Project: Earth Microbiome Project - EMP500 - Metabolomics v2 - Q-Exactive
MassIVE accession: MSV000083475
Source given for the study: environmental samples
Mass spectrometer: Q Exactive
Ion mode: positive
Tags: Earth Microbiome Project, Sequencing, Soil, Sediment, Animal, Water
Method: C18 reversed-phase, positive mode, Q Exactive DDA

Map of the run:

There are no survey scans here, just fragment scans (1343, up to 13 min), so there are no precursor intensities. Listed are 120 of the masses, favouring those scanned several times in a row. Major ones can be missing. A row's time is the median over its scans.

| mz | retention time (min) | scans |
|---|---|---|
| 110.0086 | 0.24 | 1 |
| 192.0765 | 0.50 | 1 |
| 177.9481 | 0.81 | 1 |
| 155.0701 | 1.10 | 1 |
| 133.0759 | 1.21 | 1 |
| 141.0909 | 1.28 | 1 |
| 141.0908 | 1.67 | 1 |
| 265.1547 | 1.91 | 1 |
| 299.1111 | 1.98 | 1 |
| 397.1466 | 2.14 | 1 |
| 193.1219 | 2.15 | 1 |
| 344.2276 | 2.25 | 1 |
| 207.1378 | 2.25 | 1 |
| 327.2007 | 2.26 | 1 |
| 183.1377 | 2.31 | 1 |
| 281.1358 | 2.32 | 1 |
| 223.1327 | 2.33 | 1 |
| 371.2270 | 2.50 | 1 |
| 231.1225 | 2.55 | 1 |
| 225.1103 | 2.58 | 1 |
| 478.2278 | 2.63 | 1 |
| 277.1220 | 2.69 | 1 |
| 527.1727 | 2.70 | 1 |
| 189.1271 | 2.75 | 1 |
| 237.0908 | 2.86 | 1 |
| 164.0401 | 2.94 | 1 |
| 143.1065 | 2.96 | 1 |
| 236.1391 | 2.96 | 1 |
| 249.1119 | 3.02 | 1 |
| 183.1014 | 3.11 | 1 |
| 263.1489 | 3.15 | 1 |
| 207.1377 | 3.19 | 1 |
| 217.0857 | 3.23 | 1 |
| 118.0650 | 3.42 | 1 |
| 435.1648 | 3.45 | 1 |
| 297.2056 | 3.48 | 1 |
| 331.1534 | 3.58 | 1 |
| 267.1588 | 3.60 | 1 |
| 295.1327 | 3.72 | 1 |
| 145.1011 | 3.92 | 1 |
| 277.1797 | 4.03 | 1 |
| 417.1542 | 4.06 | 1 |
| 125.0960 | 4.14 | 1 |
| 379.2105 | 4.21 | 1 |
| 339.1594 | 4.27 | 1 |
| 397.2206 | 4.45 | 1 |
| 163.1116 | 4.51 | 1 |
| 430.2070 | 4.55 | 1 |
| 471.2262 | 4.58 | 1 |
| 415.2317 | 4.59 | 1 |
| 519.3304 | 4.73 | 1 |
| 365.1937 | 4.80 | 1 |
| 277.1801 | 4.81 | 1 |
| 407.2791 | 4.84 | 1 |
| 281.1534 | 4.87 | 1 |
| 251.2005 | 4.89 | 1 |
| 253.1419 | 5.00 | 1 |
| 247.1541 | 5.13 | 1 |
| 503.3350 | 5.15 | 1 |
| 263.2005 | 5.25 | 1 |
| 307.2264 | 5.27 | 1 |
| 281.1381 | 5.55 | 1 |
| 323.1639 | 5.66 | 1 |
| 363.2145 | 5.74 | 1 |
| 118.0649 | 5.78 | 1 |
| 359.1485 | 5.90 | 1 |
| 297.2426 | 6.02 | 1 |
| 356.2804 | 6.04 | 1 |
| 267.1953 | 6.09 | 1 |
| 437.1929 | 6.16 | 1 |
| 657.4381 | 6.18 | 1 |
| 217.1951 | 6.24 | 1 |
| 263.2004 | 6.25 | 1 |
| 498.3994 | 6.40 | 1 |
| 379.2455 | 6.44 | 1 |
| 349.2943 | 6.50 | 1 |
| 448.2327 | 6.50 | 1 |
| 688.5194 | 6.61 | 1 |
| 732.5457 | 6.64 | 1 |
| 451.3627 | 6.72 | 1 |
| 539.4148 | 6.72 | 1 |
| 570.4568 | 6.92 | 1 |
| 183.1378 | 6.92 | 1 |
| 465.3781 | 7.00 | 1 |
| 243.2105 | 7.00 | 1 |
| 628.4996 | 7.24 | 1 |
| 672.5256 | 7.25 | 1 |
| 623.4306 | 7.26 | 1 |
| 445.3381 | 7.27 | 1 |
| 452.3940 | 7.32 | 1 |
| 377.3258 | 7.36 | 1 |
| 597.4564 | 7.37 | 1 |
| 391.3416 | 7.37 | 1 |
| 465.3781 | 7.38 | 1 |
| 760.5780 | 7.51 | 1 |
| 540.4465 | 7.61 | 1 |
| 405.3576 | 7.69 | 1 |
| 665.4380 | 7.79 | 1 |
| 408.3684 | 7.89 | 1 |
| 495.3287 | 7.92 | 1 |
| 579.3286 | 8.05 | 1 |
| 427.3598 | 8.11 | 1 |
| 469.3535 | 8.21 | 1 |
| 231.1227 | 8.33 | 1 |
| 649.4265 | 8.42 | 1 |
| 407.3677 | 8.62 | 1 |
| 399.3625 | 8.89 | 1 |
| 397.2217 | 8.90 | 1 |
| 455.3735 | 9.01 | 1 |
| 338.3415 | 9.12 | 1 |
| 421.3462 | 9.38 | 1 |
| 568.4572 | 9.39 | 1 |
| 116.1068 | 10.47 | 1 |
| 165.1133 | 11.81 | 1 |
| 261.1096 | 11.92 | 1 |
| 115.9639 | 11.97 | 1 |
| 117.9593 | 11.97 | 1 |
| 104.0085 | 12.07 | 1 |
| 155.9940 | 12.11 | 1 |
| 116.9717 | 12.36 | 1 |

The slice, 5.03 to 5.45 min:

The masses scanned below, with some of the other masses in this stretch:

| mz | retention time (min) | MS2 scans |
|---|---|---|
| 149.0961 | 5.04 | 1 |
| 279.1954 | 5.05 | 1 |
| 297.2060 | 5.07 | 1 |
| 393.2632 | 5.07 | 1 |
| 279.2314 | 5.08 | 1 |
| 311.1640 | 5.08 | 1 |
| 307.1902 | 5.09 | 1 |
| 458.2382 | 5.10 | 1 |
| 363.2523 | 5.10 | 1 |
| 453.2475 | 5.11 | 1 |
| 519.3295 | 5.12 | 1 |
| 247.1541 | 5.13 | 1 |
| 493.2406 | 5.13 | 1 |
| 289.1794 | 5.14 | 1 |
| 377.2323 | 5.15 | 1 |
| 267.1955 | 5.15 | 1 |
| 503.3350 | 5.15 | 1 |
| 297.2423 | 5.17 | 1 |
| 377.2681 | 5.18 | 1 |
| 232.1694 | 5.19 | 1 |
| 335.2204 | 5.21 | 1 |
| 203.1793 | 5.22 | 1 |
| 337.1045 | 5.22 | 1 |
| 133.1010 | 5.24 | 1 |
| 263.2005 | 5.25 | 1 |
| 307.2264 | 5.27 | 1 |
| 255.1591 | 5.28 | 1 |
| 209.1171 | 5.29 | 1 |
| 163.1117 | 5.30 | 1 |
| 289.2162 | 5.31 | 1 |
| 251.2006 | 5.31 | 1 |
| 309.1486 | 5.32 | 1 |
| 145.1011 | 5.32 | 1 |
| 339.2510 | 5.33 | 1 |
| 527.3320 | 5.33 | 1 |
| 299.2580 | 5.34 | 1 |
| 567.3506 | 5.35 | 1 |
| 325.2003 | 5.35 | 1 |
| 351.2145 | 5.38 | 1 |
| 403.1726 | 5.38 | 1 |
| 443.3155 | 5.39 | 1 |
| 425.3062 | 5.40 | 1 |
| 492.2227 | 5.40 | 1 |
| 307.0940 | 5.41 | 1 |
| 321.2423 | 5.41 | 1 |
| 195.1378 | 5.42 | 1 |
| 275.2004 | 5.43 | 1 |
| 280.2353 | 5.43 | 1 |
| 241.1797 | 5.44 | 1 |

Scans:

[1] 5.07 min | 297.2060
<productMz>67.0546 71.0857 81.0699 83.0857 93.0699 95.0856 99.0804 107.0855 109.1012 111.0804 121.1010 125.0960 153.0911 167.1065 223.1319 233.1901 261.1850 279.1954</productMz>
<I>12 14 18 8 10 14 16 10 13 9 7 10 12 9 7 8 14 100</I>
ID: The ion is C17H29O4+.
Peaks:
  67.0546 C5H7+
  71.0857 C5H11+
  81.0699 C6H9+
  83.0857 C6H11+
  93.0699 C7H9+
  95.0856 C7H11+
  99.0804 C6H11O+
  107.0855 C8H11+
  109.1012 C8H13+
  111.0804 C7H11O+
  125.0960 C8H13O+
  153.0911 C9H13O2+
  167.1065 C10H15O2+
  223.1319 C13H19O3+
  233.1901 C16H25O+
  261.1850 C17H25O2+
  279.1954 C17H27O3+

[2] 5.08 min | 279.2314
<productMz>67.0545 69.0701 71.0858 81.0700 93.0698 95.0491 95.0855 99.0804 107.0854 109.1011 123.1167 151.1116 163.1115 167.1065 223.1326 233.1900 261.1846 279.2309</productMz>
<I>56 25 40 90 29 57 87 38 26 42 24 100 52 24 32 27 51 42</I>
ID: The ion is C18H31O2+.
Peaks:
  67.0545 C5H7+
  69.0701 C5H9+
  71.0858 C5H11+
  81.0700 C6H9+
  93.0698 C7H9+
  95.0491 C6H7O+
  95.0855 C7H11+
  99.0804 C6H11O+
  107.0854 C8H11+
  109.1011 C8H13+
  123.1167 C9H15+
  151.1116 C10H15O+
  163.1115 C11H15O+
  167.1065 C10H15O2+
  233.1900 C16H25O+
  279.2309 C18H31O2+ (precursor)

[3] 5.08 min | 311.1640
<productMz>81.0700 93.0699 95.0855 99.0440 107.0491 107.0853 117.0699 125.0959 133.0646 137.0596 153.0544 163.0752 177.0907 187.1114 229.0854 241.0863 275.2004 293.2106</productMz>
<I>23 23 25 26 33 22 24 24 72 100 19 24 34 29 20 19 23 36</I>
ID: The ion is C20H23O3+.
Peaks:
  81.0700 C6H9+
  93.0699 C7H9+
  95.0855 C7H11+
  99.0440 C5H7O2+
  107.0491 C7H7O+
  107.0853 C8H11+
  117.0699 C9H9+
  125.0959 C8H13O+
  133.0646 C9H9O+
  137.0596 C8H9O2+
  153.0544 C8H9O3+
  163.0752 C10H11O2+
  177.0907 C11H13O2+
  187.1114 C13H15O+
  229.0854 C14H13O3+
  241.0863 C15H13O3+

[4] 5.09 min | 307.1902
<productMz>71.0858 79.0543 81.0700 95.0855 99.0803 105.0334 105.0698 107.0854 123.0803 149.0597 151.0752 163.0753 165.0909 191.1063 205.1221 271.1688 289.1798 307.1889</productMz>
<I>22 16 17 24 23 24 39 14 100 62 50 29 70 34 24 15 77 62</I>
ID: The ion is C18H27O4+.
Peaks:
  71.0858 C5H11+
  79.0543 C6H7+
  81.0700 C6H9+
  95.0855 C7H11+
  99.0803 C6H11O+
  105.0334 C7H5O+
  105.0698 C8H9+
  107.0854 C8H11+
  123.0803 C8H11O+
  149.0597 C9H9O2+
  151.0752 C9H11O2+
  163.0753 C10H11O2+
  165.0909 C10H13O2+
  191.1063 C12H15O2+
  205.1221 C13H17O2+
  271.1688 C18H23O2+
  289.1798 C18H25O3+
  307.1889 C18H27O4+ (precursor)

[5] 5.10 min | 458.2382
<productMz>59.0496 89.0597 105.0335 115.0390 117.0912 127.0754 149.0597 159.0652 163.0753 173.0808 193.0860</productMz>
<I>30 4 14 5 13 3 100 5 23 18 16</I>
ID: Likely formula C22H32O9 ([M+NH4]+, ion C22H36NO9+). Likely class: Benzene and substituted derivatives.
Peaks:
  59.0496 C3H7O+
  105.0335 C7H5O+
  115.0390 C5H7O3+
  117.0912 C6H13O2+
  149.0597 C9H9O2+
  159.0652 C7H11O4+
  163.0753 C10H11O2+
  173.0808 C8H13O4+
  193.0860 C11H13O3+

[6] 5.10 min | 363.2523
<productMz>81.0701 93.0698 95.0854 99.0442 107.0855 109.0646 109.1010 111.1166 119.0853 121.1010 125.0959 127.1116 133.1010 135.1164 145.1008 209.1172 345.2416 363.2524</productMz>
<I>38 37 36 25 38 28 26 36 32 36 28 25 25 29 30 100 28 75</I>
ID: The ion is C22H35O4+.
Peaks:
  81.0701 C6H9+
  93.0698 C7H9+
  95.0854 C7H11+
  99.0442 C5H7O2+
  107.0855 C8H11+
  109.0646 C7H9O+
  109.1010 C8H13+
  111.1166 C8H15+
  119.0853 C9H11+
  125.0959 C8H13O+
  127.1116 C8H15O+
  133.1010 C10H13+
  135.1164 C10H15+
  145.1008 C11H13+
  209.1172 C12H17O3+
  345.2416 C22H33O3+
  363.2524 C22H35O4+ (precursor)

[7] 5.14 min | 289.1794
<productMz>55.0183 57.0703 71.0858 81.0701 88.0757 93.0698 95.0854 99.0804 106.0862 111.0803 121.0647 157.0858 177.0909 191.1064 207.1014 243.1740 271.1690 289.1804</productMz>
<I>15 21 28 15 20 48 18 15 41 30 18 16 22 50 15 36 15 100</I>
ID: The ion is C18H25O3+.
Peaks:
  55.0183 C3H3O+
  57.0703 C4H9+
  71.0858 C5H11+
  81.0701 C6H9+
  93.0698 C7H9+
  95.0854 C7H11+
  99.0804 C6H11O+
  111.0803 C7H11O+
  121.0647 C8H9O+
  157.0858 C8H13O3+
  177.0909 C11H13O2+
  191.1064 C12H15O2+
  207.1014 C12H15O3+
  243.1740 C17H23O+
  271.1690 C18H23O2+
  289.1804 C18H25O3+ (precursor)

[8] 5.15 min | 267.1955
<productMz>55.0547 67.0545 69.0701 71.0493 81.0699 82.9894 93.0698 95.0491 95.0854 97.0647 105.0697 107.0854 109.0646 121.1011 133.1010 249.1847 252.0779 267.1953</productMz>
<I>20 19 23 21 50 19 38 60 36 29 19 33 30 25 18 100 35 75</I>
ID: The ion is C16H27O3+.
Peaks:
  55.0547 C4H7+
  67.0545 C5H7+
  69.0701 C5H9+
  71.0493 C4H7O+
  81.0699 C6H9+
  93.0698 C7H9+
  95.0491 C6H7O+
  95.0854 C7H11+
  97.0647 C6H9O+
  105.0697 C8H9+
  107.0854 C8H11+
  109.0646 C7H9O+
  133.1010 C10H13+
  249.1847 C16H25O2+
  267.1953 C16H27O3+ (precursor)

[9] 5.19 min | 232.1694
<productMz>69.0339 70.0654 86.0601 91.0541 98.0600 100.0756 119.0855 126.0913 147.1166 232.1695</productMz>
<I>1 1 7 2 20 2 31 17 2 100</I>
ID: The ion is C15H22NO+. Likely class: Benzene and substituted derivatives.
Peaks:
  86.0601 C4H8NO+
  91.0541 C7H7+
  98.0600 C5H8NO+
  100.0756 C5H10NO+
  119.0855 C9H11+
  126.0913 C7H12NO+
  147.1166 C11H15+
  232.1695 C15H22NO+ (precursor)

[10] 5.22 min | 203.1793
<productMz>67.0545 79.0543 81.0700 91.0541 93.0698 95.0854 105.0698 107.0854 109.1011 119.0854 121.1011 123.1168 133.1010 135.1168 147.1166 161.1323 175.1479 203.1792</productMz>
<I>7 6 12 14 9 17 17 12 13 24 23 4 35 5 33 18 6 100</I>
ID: The ion is C15H23+.
Peaks:
  67.0545 C5H7+
  79.0543 C6H7+
  81.0700 C6H9+
  91.0541 C7H7+
  93.0698 C7H9+
  95.0854 C7H11+
  105.0698 C8H9+
  107.0854 C8H11+
  109.1011 C8H13+
  119.0854 C9H11+
  123.1168 C9H15+
  133.1010 C10H13+
  135.1168 C10H15+
  147.1166 C11H15+
  161.1323 C12H17+
  175.1479 C13H19+
  203.1792 C15H23+ (precursor)

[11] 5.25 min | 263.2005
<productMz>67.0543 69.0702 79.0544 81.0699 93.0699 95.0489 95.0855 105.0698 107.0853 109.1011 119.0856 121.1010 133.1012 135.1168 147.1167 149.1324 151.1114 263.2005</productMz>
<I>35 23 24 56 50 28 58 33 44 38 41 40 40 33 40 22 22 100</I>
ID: The ion is C17H27O2+.
Peaks:
  67.0543 C5H7+
  69.0702 C5H9+
  79.0544 C6H7+
  81.0699 C6H9+
  93.0699 C7H9+
  95.0489 C6H7O+
  95.0855 C7H11+
  105.0698 C8H9+
  107.0853 C8H11+
  109.1011 C8H13+
  119.0856 C9H11+
  133.1012 C10H13+
  135.1168 C10H15+
  147.1167 C11H15+
  149.1324 C11H17+
  151.1114 C10H15O+
  263.2005 C17H27O2+ (precursor)

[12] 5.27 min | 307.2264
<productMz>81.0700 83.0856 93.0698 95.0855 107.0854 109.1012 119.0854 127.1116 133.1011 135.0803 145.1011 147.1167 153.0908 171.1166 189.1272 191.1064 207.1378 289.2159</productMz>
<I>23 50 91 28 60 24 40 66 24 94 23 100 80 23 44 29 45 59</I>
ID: Likely formula C19H30O3 ([M+H]+, ion C19H31O3+).
Peaks:
  81.0700 C6H9+
  83.0856 C6H11+
  93.0698 C7H9+
  95.0855 C7H11+
  107.0854 C8H11+
  109.1012 C8H13+
  119.0854 C9H11+
  127.1116 C8H15O+
  133.1011 C10H13+
  135.0803 C9H11O+
  145.1011 C11H13+
  147.1167 C11H15+
  153.0908 C9H13O2+
  189.1272 C13H17O+
  191.1064 C12H15O2+
  207.1378 C13H19O2+
  289.2159 C19H29O2+

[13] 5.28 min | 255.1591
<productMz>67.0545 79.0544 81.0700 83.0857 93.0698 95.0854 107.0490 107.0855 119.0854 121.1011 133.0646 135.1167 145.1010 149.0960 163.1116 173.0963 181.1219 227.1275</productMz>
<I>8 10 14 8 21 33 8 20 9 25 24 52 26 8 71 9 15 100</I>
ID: Likely formula C14H22O4 ([M+H]+, ion C14H23O4+).
Peaks:
  67.0545 C5H7+
  79.0544 C6H7+
  81.0700 C6H9+
  83.0857 C6H11+
  93.0698 C7H9+
  95.0854 C7H11+
  107.0490 C7H7O+
  107.0855 C8H11+
  119.0854 C9H11+
  133.0646 C9H9O+
  135.1167 C10H15+
  145.1010 C11H13+
  149.0960 C10H13O+
  163.1116 C11H15O+
  173.0963 C12H13O+
  181.1219 C11H17O2+
  227.1275 C12H19O4+

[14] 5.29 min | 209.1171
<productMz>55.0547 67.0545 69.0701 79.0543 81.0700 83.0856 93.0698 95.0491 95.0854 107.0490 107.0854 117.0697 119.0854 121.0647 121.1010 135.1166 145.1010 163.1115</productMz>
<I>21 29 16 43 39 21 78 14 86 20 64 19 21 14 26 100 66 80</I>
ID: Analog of Dihydroactinidiolide (CC1(C)CCCC2(C)OC(=O)C=C12); mass difference +27.9949, +CO. Formula C12H16O3, [M+H]+. The link is tentative.
Peaks:
  55.0547 C4H7+
  67.0545 C5H7+
  69.0701 C5H9+
  79.0543 C6H7+
  81.0700 C6H9+
  93.0698 C7H9+
  95.0491 C6H7O+
  95.0854 C7H11+
  107.0490 C7H7O+
  107.0854 C8H11+
  117.0697 C9H9+
  119.0854 C9H11+
  121.0647 C8H9O+
  135.1166 C10H15+
  145.1010 C11H13+
  163.1115 C11H15O+

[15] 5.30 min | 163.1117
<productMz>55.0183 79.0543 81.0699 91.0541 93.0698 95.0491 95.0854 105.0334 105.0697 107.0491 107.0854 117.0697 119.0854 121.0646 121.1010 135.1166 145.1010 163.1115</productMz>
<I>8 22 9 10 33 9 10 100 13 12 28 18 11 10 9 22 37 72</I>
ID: The ion is C11H15O+.
Peaks:
  55.0183 C3H3O+
  79.0543 C6H7+
  81.0699 C6H9+
  91.0541 C7H7+
  93.0698 C7H9+
  95.0491 C6H7O+
  95.0854 C7H11+
  105.0334 C7H5O+
  105.0697 C8H9+
  107.0491 C7H7O+
  107.0854 C8H11+
  117.0697 C9H9+
  119.0854 C9H11+
  121.0646 C8H9O+
  135.1166 C10H15+
  145.1010 C11H13+
  163.1115 C11H15O+ (precursor)

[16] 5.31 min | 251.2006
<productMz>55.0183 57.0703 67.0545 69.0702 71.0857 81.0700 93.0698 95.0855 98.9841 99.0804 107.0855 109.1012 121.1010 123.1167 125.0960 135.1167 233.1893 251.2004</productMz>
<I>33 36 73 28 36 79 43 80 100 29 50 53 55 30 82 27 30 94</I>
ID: The ion is C16H27O2+.
Peaks:
  55.0183 C3H3O+
  57.0703 C4H9+
  67.0545 C5H7+
  69.0702 C5H9+
  71.0857 C5H11+
  81.0700 C6H9+
  93.0698 C7H9+
  95.0855 C7H11+
  99.0804 C6H11O+
  107.0855 C8H11+
  109.1012 C8H13+
  123.1167 C9H15+
  125.0960 C8H13O+
  135.1167 C10H15+
  233.1893 C16H25O+
  251.2004 C16H27O2+ (precursor)

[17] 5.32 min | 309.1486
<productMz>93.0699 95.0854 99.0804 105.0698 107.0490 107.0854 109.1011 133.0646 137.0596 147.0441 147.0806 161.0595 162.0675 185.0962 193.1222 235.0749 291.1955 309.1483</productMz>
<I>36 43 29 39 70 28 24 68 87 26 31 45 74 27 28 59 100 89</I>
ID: Best ion formula, uncertain: C20H21O3+.
Peaks:
  93.0699 C7H9+
  95.0854 C7H11+
  99.0804 C6H11O+
  105.0698 C8H9+
  107.0490 C7H7O+
  107.0854 C8H11+
  109.1011 C8H13+
  133.0646 C9H9O+
  137.0596 C8H9O2+
  147.0441 C9H7O2+
  147.0806 C10H11O+
  161.0595 C10H9O2+
  162.0675 C10H10O2+•
  185.0962 C13H13O+
  193.1222 C12H17O2+
  235.0749 C16H11O2+
  309.1483 C20H21O3+ (precursor)

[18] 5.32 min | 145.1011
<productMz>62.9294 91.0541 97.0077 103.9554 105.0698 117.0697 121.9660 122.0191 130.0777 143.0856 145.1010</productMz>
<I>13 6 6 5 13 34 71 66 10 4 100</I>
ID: The ion is C11H13+. A better scan would help confirm this. Much of the strong signal is not assigned to this ion.

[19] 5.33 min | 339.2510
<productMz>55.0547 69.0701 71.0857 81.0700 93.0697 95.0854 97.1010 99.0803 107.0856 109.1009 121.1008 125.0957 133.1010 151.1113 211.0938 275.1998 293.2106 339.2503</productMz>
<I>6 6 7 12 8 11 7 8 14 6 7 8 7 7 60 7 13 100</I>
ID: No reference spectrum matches. No confident formula. Small ions: 151.1113 C10H15O+, 133.1010 C10H13+, 125.0957 C8H13O+, 109.1009 C8H13+, 107.0856 C8H11+, 99.0803 C6H11O+, 97.1010 C7H13+, 95.0854 C7H11+, 93.0697 C7H9+, 81.0700 C6H9+, 71.0857 C5H11+, 69.0701 C5H9+, 55.0547 C4H7+.

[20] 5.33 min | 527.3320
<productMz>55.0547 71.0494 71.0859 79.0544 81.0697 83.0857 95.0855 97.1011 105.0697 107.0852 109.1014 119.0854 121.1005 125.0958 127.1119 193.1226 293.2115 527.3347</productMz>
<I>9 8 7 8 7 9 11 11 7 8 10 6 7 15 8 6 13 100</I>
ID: Best ion formula, uncertain: C30H48NaO6+. Another ion of the same compound would help confirm this.
Peaks:
  55.0547 C4H7+
  71.0494 C4H7O+
  71.0859 C5H11+
  79.0544 C6H7+
  81.0697 C6H9+
  83.0857 C6H11+
  95.0855 C7H11+
  97.1011 C7H13+
  105.0697 C8H9+
  107.0852 C8H11+
  109.1014 C8H13+
  119.0854 C9H11+
  125.0958 C8H13O+
  127.1119 C8H15O+
  193.1226 C12H17O2+
  293.2115 C18H29O3+
  527.3347 C30H48NaO6+ (precursor)

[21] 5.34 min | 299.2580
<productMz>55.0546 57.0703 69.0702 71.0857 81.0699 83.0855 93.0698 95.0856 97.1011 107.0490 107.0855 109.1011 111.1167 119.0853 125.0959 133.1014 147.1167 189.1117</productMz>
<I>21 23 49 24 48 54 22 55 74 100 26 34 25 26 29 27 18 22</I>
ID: The ion is C18H35O3+.
Structure candidates for C18H34O3 [M+H]+, most likely first:
  FA 18:1+1O, CCCCCCCCC1OC1CCCCCCCC(=O)O 0.07
  other 0.93
Peaks:
  55.0546 C4H7+
  57.0703 C4H9+
  69.0702 C5H9+
  71.0857 C5H11+
  81.0699 C6H9+
  83.0855 C6H11+
  93.0698 C7H9+
  95.0856 C7H11+
  97.1011 C7H13+
  107.0490 C7H7O+
  107.0855 C8H11+
  109.1011 C8H13+
  111.1167 C8H15+
  119.0853 C9H11+
  125.0959 C8H13O+
  133.1014 C10H13+
  147.1167 C11H15+

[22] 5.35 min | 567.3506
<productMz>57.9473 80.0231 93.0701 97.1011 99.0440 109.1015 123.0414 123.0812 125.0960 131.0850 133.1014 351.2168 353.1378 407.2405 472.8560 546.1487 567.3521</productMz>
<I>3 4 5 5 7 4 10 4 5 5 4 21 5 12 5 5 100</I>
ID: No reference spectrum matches. Formula candidates: C29H52NaO9+, score 0.19. Small ions: 133.1014 C10H13+, 131.0850 C10H11+, 125.0960 C8H13O+, 109.1015 C8H13+, 99.0440 C5H7O2+, 97.1011 C7H13+, 93.0701 C7H9+.

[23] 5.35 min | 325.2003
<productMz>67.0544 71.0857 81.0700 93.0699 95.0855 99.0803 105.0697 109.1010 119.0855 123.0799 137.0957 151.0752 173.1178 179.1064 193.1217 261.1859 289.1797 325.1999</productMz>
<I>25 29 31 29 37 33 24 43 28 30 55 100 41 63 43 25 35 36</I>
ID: The ion is C18H29O5+.
Peaks:
  67.0544 C5H7+
  71.0857 C5H11+
  81.0700 C6H9+
  93.0699 C7H9+
  95.0855 C7H11+
  99.0803 C6H11O+
  105.0697 C8H9+
  109.1010 C8H13+
  119.0855 C9H11+
  123.0799 C8H11O+
  137.0957 C9H13O+
  151.0752 C9H11O2+
  173.1178 C9H17O3+
  179.1064 C11H15O2+
  193.1217 C12H17O2+
  289.1797 C18H25O3+
  325.1999 C18H29O5+ (precursor)

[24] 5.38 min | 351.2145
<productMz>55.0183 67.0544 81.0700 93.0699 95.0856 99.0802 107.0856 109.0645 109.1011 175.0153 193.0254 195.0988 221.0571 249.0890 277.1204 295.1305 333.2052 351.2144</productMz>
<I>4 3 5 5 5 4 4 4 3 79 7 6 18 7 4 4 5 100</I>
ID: Best ion formula, uncertain: C18H32NaO5+. Another ion of the same compound would help confirm this.

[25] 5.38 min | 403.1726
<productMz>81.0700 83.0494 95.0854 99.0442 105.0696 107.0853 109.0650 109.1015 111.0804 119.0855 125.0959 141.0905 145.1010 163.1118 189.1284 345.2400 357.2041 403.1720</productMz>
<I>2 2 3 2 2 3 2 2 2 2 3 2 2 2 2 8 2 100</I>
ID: Best ion formula, uncertain: C20H28NaO7+.
Peaks:
  81.0700 C6H9+
  83.0494 C5H7O+
  95.0854 C7H11+
  99.0442 C5H7O2+
  105.0696 C8H9+
  107.0853 C8H11+
  109.0650 C7H9O+
  109.1015 C8H13+
  111.0804 C7H11O+
  119.0855 C9H11+
  125.0959 C8H13O+
  141.0905 C8H13O2+
  145.1010 C11H13+
  163.1118 C11H15O+
  403.1720 C20H28NaO7+ (precursor)

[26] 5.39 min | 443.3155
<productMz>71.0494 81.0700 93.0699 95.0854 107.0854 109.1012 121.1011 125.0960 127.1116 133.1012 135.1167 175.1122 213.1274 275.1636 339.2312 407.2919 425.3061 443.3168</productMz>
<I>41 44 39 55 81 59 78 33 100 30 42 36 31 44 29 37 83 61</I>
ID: The ion is C28H43O4+.
Peaks:
  71.0494 C4H7O+
  81.0700 C6H9+
  93.0699 C7H9+
  95.0854 C7H11+
  107.0854 C8H11+
  109.1012 C8H13+
  125.0960 C8H13O+
  127.1116 C8H15O+
  133.1012 C10H13+
  135.1167 C10H15+
  175.1122 C12H15O+
  213.1274 C15H17O+
  275.1636 C17H23O3+
  339.2312 C23H31O2+
  443.3168 C28H43O4+ (precursor)

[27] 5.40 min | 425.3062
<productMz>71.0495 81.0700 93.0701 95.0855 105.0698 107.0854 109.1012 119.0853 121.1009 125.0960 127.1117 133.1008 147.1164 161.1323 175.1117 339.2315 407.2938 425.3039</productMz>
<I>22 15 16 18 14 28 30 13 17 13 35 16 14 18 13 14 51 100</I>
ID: Best ion formula, uncertain: C28H41O3+.
Peaks:
  71.0495 C4H7O+
  81.0700 C6H9+
  93.0701 C7H9+
  95.0855 C7H11+
  105.0698 C8H9+
  107.0854 C8H11+
  109.1012 C8H13+
  119.0853 C9H11+
  125.0960 C8H13O+
  127.1117 C8H15O+
  133.1008 C10H13+
  147.1164 C11H15+
  161.1323 C12H17+
  175.1117 C12H15O+
  339.2315 C23H31O2+
  407.2938 C28H39O2+
  425.3039 C28H41O3+ (precursor)

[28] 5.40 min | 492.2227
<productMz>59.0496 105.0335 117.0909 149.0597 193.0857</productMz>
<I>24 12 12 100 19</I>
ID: Likely formula C25H30O9 ([M+NH4]+, ion C25H34NO9+). Likely class: Benzene and substituted derivatives.
Peaks:
  59.0496 C3H7O+
  105.0335 C7H5O+
  117.0909 C6H13O2+
  149.0597 C9H9O2+
  193.0857 C11H13O3+

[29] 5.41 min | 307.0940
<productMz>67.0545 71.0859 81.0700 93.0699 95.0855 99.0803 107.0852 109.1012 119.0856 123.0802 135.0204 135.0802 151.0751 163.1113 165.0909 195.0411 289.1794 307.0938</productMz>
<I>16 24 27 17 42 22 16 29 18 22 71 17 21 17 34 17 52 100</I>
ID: Likely formula C17H16O4 ([M+Na]+, ion C17H16NaO4+).
Peaks:
  67.0545 C5H7+
  71.0859 C5H11+
  81.0700 C6H9+
  93.0699 C7H9+
  95.0855 C7H11+
  99.0803 C6H11O+
  107.0852 C8H11+
  119.0856 C9H11+
  123.0802 C8H11O+
  135.0802 C9H11O+
  151.0751 C9H11O2+
  165.0909 C10H13O2+
  195.0411 C11H8NaO2+
  307.0938 C17H16NaO4+ (precursor)

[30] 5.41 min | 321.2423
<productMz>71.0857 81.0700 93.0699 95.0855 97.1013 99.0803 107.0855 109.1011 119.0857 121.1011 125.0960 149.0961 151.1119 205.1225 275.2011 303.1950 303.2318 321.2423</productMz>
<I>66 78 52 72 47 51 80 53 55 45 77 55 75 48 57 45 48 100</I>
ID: Likely formula C20H32O3 ([M+H]+, ion C20H33O3+).
Peaks:
  71.0857 C5H11+
  81.0700 C6H9+
  93.0699 C7H9+
  95.0855 C7H11+
  97.1013 C7H13+
  99.0803 C6H11O+
  107.0855 C8H11+
  109.1011 C8H13+
  119.0857 C9H11+
  125.0960 C8H13O+
  149.0961 C10H13O+
  151.1119 C10H15O+
  205.1225 C13H17O2+
  275.2011 C18H27O2+
  303.2318 C20H31O2+
  321.2423 C20H33O3+ (precursor)

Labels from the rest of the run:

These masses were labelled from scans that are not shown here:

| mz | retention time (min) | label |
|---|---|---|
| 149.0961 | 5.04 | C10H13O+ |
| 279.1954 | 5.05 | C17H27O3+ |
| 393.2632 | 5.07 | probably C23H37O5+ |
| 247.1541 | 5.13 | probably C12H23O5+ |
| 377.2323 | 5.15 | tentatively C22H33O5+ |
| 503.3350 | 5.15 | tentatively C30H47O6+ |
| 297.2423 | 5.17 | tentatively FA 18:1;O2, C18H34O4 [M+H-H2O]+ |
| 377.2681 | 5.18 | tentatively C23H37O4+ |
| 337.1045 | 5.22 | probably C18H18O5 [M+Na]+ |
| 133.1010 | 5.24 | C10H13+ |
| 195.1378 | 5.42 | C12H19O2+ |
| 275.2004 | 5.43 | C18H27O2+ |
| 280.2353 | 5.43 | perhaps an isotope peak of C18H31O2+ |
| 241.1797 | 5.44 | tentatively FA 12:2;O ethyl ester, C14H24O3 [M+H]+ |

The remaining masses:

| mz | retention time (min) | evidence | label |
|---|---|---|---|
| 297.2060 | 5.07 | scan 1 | C17H29O4+ |
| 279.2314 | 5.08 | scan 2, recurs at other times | C18H31O2+ (perhaps background, or a peak's tail) |
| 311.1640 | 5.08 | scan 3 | C20H23O3+ |
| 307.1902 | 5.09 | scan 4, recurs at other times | C18H27O4+ (perhaps background, or a peak's tail) |
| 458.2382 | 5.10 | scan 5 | probably C22H32O9 [M+NH4]+ |
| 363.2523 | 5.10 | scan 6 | C22H35O4+ |
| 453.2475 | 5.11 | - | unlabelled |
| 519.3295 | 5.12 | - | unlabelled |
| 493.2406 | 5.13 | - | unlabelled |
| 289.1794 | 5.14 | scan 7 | C18H25O3+ |
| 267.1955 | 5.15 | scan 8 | C16H27O3+ |
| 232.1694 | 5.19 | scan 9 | C15H22NO+ |
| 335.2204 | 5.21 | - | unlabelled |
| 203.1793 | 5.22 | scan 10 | C15H23+ |
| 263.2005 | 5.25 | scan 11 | C17H27O2+ |
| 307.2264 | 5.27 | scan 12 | probably C19H30O3 [M+H]+ |
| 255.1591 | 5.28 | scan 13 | probably C14H22O4 [M+H]+ |
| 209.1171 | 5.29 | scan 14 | probably C12H16O3 [M+H]+ |
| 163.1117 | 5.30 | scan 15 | C11H15O+ |
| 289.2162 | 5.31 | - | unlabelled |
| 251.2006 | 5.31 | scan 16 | C16H27O2+ |
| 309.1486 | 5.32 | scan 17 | tentatively C20H21O3+ |
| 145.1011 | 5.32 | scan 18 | probably C11H13+ (the spectrum may be mixed) |
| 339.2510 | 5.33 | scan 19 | unlabelled |
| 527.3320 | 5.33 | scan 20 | tentatively C30H48NaO6+ |
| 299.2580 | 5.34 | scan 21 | C18H35O3+ |
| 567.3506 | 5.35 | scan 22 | unlabelled |
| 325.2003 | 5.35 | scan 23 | C18H29O5+ |
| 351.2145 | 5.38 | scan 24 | tentatively C18H32NaO5+ |
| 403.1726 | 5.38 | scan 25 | tentatively C20H28NaO7+ |
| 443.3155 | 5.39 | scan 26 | C28H43O4+ |
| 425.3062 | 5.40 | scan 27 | tentatively C28H41O3+ |
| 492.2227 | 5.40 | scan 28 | probably C25H30O9 [M+NH4]+ |
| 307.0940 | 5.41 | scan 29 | probably C17H16O4 [M+Na]+ |
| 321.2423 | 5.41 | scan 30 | probably C20H32O3 [M+H]+ |